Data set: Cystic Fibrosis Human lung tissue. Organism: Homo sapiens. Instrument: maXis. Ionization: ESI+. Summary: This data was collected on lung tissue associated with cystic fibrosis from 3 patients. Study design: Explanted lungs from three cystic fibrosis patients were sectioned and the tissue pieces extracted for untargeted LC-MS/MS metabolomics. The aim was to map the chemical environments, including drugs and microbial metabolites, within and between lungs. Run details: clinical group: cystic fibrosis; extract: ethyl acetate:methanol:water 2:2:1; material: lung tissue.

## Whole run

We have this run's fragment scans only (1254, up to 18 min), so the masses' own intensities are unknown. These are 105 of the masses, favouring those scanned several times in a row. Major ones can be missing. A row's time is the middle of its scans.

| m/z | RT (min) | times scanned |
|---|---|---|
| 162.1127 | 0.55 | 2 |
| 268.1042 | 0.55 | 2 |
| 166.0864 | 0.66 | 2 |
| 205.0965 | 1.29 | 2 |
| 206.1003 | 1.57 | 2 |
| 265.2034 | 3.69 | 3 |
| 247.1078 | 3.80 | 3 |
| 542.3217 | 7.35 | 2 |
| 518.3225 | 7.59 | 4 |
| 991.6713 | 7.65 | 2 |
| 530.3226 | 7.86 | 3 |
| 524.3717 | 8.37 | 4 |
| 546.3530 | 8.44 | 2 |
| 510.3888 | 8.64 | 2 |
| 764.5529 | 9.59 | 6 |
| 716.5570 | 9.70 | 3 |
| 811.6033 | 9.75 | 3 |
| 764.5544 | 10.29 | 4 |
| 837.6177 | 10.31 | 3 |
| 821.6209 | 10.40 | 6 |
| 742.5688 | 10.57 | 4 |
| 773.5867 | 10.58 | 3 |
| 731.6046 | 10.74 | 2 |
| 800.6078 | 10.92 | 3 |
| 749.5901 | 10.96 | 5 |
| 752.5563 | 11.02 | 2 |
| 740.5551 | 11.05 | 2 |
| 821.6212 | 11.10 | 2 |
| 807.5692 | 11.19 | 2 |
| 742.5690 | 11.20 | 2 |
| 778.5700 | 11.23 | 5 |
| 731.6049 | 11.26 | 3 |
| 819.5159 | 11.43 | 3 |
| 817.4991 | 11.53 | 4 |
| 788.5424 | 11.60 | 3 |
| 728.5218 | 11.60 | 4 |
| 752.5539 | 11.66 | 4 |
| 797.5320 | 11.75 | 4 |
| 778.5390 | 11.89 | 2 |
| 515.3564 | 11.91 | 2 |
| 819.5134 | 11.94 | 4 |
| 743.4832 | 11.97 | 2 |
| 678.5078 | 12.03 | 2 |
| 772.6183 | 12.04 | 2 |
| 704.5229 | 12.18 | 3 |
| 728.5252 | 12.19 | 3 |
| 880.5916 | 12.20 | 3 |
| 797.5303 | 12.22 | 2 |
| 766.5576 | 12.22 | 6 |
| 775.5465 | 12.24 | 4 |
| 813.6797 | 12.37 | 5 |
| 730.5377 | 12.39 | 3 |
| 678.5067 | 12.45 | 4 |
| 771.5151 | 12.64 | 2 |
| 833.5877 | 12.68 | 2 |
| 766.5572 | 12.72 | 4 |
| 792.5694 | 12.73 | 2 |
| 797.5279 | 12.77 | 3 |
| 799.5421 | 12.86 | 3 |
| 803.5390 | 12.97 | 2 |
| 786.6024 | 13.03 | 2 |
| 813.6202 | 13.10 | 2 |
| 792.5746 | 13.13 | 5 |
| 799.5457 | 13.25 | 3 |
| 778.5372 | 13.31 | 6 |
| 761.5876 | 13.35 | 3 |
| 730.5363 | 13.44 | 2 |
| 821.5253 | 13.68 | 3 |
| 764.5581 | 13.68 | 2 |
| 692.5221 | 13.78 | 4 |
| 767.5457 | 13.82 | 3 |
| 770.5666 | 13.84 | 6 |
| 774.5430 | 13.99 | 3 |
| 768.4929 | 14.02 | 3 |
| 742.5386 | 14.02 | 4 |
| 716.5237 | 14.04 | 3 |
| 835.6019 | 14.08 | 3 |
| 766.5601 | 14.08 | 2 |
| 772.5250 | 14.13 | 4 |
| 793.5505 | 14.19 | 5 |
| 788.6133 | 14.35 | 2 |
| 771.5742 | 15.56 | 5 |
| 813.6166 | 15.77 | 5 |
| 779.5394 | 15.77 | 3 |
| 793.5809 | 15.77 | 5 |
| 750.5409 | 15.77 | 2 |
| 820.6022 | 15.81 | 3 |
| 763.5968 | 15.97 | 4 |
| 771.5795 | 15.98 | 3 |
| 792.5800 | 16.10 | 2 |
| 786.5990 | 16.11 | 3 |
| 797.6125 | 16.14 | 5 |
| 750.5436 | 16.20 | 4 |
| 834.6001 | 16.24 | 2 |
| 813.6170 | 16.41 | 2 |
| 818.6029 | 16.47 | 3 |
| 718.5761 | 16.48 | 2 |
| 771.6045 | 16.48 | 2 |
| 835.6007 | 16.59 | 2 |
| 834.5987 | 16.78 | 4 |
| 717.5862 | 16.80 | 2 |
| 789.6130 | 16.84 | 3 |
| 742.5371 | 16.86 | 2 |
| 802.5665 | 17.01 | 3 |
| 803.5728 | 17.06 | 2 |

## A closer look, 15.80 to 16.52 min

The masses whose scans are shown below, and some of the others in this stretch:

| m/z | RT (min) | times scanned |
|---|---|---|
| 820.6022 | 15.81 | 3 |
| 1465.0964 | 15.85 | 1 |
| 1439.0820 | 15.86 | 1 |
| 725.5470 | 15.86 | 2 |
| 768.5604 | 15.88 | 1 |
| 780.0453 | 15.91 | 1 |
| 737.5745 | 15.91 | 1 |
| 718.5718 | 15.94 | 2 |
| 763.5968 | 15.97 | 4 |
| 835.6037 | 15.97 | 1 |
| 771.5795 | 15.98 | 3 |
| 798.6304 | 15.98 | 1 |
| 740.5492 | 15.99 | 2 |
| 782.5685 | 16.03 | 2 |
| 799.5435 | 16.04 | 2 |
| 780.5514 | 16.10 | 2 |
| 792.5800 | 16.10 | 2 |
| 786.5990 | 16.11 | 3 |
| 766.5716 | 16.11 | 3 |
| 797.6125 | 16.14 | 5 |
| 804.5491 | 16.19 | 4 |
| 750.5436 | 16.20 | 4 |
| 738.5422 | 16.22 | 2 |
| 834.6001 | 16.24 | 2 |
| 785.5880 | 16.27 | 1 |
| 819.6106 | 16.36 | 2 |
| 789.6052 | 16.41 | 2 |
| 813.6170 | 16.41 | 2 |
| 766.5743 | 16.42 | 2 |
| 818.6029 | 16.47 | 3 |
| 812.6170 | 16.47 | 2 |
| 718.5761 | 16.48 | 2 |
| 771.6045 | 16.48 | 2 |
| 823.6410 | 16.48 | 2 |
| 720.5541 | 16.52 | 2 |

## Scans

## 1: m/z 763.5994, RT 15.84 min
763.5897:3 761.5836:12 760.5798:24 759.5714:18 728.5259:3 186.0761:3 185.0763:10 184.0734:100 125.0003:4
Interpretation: Likely the lipid PC 34:0 (C42H84NO8P, [M+H]+). The selected precursor is its M+1 isotope peak. Confidence 0.76.

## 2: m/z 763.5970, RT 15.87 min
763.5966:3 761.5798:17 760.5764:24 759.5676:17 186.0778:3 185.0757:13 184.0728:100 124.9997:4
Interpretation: Likely the lipid PC 34:0 (C42H84NO8P, [M+H]+). The selected precursor is its M+1 isotope peak. Confidence 0.74.

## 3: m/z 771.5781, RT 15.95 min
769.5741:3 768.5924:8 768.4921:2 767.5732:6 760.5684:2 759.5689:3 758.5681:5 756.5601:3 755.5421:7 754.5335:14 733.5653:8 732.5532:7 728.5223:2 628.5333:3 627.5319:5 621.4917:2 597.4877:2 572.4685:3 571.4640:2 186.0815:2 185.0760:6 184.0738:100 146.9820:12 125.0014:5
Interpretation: Tentative composition C43H81NO8P+. The selected precursor is its M+1 isotope peak. Confidence 0.51.

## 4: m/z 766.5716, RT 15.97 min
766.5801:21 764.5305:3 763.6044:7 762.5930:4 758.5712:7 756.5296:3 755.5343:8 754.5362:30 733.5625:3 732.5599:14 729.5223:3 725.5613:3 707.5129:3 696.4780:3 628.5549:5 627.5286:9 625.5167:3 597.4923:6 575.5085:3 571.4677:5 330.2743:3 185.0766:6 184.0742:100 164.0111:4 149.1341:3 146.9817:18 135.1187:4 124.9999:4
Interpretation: Tentative composition C44H81NO7P+. This scan alone may not settle the call. Confidence 0.83.
Annotated peaks: 597.4923 C39H65O4+; 766.5801 precursor

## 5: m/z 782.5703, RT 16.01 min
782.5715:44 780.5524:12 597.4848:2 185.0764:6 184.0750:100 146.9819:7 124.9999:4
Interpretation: Tentative composition C44H81NO8P+. Confidence 0.70. Class: Glycerophospholipids.

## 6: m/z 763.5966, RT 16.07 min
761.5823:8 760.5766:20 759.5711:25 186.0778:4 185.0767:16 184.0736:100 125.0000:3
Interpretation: Formula: undetermined. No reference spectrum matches. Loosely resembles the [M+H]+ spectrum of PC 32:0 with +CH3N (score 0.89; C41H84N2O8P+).

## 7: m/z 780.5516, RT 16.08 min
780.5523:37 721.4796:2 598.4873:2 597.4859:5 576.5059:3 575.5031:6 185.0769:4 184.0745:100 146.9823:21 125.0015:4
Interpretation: Tentative composition C42H80NNaO8P+. Confidence 0.62. Class: Glycerophospholipids.

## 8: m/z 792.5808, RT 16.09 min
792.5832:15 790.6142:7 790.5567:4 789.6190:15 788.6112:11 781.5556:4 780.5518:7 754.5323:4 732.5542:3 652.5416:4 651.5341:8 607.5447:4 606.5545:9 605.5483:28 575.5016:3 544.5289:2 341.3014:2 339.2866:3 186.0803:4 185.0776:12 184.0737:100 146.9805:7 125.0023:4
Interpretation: Likely formula C42H82NO10P ([M+H]+, ion C42H83NO10P+). Confidence 0.79.
Annotated peaks: 607.5447 C35H76O5P+; 792.5832 precursor

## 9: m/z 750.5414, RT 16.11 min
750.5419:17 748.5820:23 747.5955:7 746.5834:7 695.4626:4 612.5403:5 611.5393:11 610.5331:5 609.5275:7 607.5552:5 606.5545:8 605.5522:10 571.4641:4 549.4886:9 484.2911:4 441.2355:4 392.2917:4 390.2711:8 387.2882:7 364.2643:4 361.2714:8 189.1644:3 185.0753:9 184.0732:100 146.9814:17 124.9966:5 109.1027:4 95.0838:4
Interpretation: Tentative composition C40H81NO7PS+. Confidence 0.62.
Annotated peaks: 109.1027 C8H13+; 605.5522 C39H73O4+; 606.5545 C35H77NO4P+; 609.5275 C38H73O3S+; 610.5331 C37H73NO3P+; 750.5419 precursor

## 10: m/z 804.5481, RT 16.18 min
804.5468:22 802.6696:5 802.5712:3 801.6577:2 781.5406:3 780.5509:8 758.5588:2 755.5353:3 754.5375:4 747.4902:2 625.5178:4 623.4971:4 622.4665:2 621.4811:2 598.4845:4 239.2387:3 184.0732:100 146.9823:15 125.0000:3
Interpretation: Likely the lipid PC 38:7 (C46H78NO8P, [M+H]+). Confidence 0.89.

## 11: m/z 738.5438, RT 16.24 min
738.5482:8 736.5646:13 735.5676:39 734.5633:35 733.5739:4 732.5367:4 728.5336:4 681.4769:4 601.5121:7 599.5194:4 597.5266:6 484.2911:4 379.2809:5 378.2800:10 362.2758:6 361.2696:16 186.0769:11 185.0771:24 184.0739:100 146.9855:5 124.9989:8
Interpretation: Tentative composition C42H77NO7P+. Confidence 0.69.
Annotated peaks: 361.2696 C23H37O3+; 379.2809 C23H39O4+; 597.5266 C40H69O3+; 738.5482 precursor

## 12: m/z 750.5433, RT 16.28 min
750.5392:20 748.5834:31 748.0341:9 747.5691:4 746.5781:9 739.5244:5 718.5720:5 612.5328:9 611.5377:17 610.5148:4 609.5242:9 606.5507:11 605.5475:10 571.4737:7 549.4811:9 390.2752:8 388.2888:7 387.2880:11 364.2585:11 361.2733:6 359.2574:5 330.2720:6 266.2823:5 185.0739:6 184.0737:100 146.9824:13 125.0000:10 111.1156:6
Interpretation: Tentative composition C40H81NO7PS+. Confidence 0.62.
Annotated peaks: 111.1156 C8H15+; 266.2823 C18H36N+; 364.2585 C18H39NO4P+; 750.5392 precursor

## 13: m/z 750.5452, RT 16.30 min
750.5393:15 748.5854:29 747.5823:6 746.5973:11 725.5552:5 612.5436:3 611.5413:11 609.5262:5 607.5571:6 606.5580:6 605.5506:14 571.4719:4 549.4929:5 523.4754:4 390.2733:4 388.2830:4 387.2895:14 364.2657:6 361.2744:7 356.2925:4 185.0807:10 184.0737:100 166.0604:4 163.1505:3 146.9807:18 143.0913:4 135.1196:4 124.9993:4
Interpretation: Tentative composition C40H81NO7PS+. Confidence 0.62. Class: Glycerophospholipids.
Annotated peaks: 390.2733 C20H41NO4P+; 609.5262 C38H73O3S+; 750.5393 precursor

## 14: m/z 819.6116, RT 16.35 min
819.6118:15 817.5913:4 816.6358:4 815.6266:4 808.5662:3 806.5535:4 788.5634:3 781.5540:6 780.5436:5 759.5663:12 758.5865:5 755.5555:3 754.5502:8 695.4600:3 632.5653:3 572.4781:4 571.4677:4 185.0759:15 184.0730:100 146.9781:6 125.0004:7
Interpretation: Likely the lipid PC O-40:7 (C48H84NO7P, [M+H]+). The selected precursor is its M+1 isotope peak. Confidence 0.85.

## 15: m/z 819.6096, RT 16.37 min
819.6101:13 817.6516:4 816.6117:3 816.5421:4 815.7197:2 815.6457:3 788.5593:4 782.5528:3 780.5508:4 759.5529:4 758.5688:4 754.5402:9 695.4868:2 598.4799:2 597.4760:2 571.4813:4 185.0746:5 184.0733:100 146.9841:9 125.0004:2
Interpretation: Likely the lipid PC O-40:7 (C48H84NO7P, [M+H]+). The selected precursor is its M+1 isotope peak. Confidence 0.89.

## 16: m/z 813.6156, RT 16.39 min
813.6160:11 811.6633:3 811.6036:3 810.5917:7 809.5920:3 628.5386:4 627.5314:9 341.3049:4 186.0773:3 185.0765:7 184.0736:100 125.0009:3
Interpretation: Tentative composition C45H86N2O8P+. This scan alone may not settle the call. Confidence 0.73.

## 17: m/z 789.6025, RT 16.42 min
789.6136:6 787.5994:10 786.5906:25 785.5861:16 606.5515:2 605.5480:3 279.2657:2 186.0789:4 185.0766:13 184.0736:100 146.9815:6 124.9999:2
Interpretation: Tentative composition C43H84N2O8P+.

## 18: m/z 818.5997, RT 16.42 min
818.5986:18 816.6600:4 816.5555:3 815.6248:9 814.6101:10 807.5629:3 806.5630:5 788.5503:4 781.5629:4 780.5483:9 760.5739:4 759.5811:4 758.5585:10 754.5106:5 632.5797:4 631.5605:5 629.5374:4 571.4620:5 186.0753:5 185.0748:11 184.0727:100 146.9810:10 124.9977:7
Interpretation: Likely formula C48H84NO7P ([M+H]+, ion C48H85NO7P+). Confidence 0.91. Class: Glycerophospholipids. This scan alone may not settle the call.
Annotated peaks: 788.5503 C46H79NO7P+ (C2H6 lost); 818.5986 precursor

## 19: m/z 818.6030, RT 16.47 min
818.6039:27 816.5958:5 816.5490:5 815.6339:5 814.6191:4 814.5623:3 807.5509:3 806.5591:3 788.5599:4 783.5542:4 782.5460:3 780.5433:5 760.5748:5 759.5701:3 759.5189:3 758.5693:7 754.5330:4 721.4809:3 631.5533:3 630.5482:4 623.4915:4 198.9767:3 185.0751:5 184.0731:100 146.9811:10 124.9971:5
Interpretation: Likely formula C48H84NO7P ([M+H]+, ion C48H85NO7P+). Confidence 0.80.
Annotated peaks: 788.5599 C46H79NO7P+ (C2H6 lost); 818.6039 precursor

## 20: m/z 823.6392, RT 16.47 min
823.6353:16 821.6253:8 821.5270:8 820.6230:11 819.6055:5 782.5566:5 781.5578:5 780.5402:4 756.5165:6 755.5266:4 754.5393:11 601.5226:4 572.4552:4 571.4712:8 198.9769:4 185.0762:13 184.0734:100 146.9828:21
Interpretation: Tentatively the lipid SM 42:5;O3 (C47H87N2O7P, [M+H]+). This scan alone may not settle the call. Confidence 0.61.

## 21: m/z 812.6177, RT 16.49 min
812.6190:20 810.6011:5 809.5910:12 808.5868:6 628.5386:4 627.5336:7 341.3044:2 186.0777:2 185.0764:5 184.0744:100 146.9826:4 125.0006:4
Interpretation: Likely formula C46H86NO8P ([M+H]+, ion C46H87NO8P+). This scan alone may not settle the call. Confidence 0.92.
Annotated peaks: 627.5336 C41H71O4+; 812.6190 precursor

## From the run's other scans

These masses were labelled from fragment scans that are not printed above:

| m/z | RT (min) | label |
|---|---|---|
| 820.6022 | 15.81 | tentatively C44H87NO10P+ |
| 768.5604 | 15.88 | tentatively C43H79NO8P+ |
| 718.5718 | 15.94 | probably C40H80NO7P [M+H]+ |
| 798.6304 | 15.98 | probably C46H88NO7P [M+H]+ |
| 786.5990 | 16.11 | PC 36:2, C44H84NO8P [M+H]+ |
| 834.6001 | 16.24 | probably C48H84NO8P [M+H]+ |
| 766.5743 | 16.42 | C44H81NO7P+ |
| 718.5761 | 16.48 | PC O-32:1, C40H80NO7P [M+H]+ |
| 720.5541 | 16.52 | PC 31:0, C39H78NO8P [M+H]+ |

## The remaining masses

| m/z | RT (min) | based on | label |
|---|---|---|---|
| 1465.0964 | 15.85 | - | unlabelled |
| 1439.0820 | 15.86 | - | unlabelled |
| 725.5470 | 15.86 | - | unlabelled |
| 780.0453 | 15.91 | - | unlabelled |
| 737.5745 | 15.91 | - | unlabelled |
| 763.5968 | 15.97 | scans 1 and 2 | perhaps an isotope peak of C42H85NO8P+ |
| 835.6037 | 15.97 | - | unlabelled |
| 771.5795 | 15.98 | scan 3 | perhaps an isotope peak of C43H81NO8P+ |
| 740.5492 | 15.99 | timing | probably [M+Na]+ of the molecule that gives 718.5718 (C40H80NO7P) |
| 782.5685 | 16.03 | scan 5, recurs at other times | tentatively C44H81NO8P+ (perhaps background, or a peak's tail) |
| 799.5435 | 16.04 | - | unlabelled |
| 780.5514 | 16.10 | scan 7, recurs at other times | tentatively C42H80NNaO8P+ (perhaps background, or a peak's tail) |
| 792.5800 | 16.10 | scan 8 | probably C42H82NO10P [M+H]+ |
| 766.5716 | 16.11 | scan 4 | tentatively C44H81NO7P+ |
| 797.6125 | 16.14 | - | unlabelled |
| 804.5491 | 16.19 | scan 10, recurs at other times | likely PC 38:7, C46H78NO8P [M+H]+ (perhaps background, or a peak's tail) |
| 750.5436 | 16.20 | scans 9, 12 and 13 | tentatively C40H81NO7PS+ |
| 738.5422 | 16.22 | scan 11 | tentatively C42H77NO7P+ |
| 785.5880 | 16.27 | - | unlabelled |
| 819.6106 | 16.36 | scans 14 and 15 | perhaps an isotope peak of C48H85NO7P+ |
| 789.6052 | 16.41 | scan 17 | perhaps an isotope peak of C43H84N2O8P+ |
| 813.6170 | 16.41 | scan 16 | tentatively C45H86N2O8P+ |
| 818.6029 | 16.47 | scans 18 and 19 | probably C48H84NO7P [M+H]+ |
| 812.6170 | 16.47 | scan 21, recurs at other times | probably C46H86NO8P [M+H]+ (perhaps background, or a peak's tail) |
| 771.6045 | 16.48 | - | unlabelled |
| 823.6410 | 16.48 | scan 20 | tentatively SM 42:5;O3, C47H87N2O7P [M+H]+ |

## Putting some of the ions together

- At 15.94 min, 2 masses probably come from one molecule, C40H80NO7P: 718.5718 [M+H]+ and 740.5492 [M+Na]+.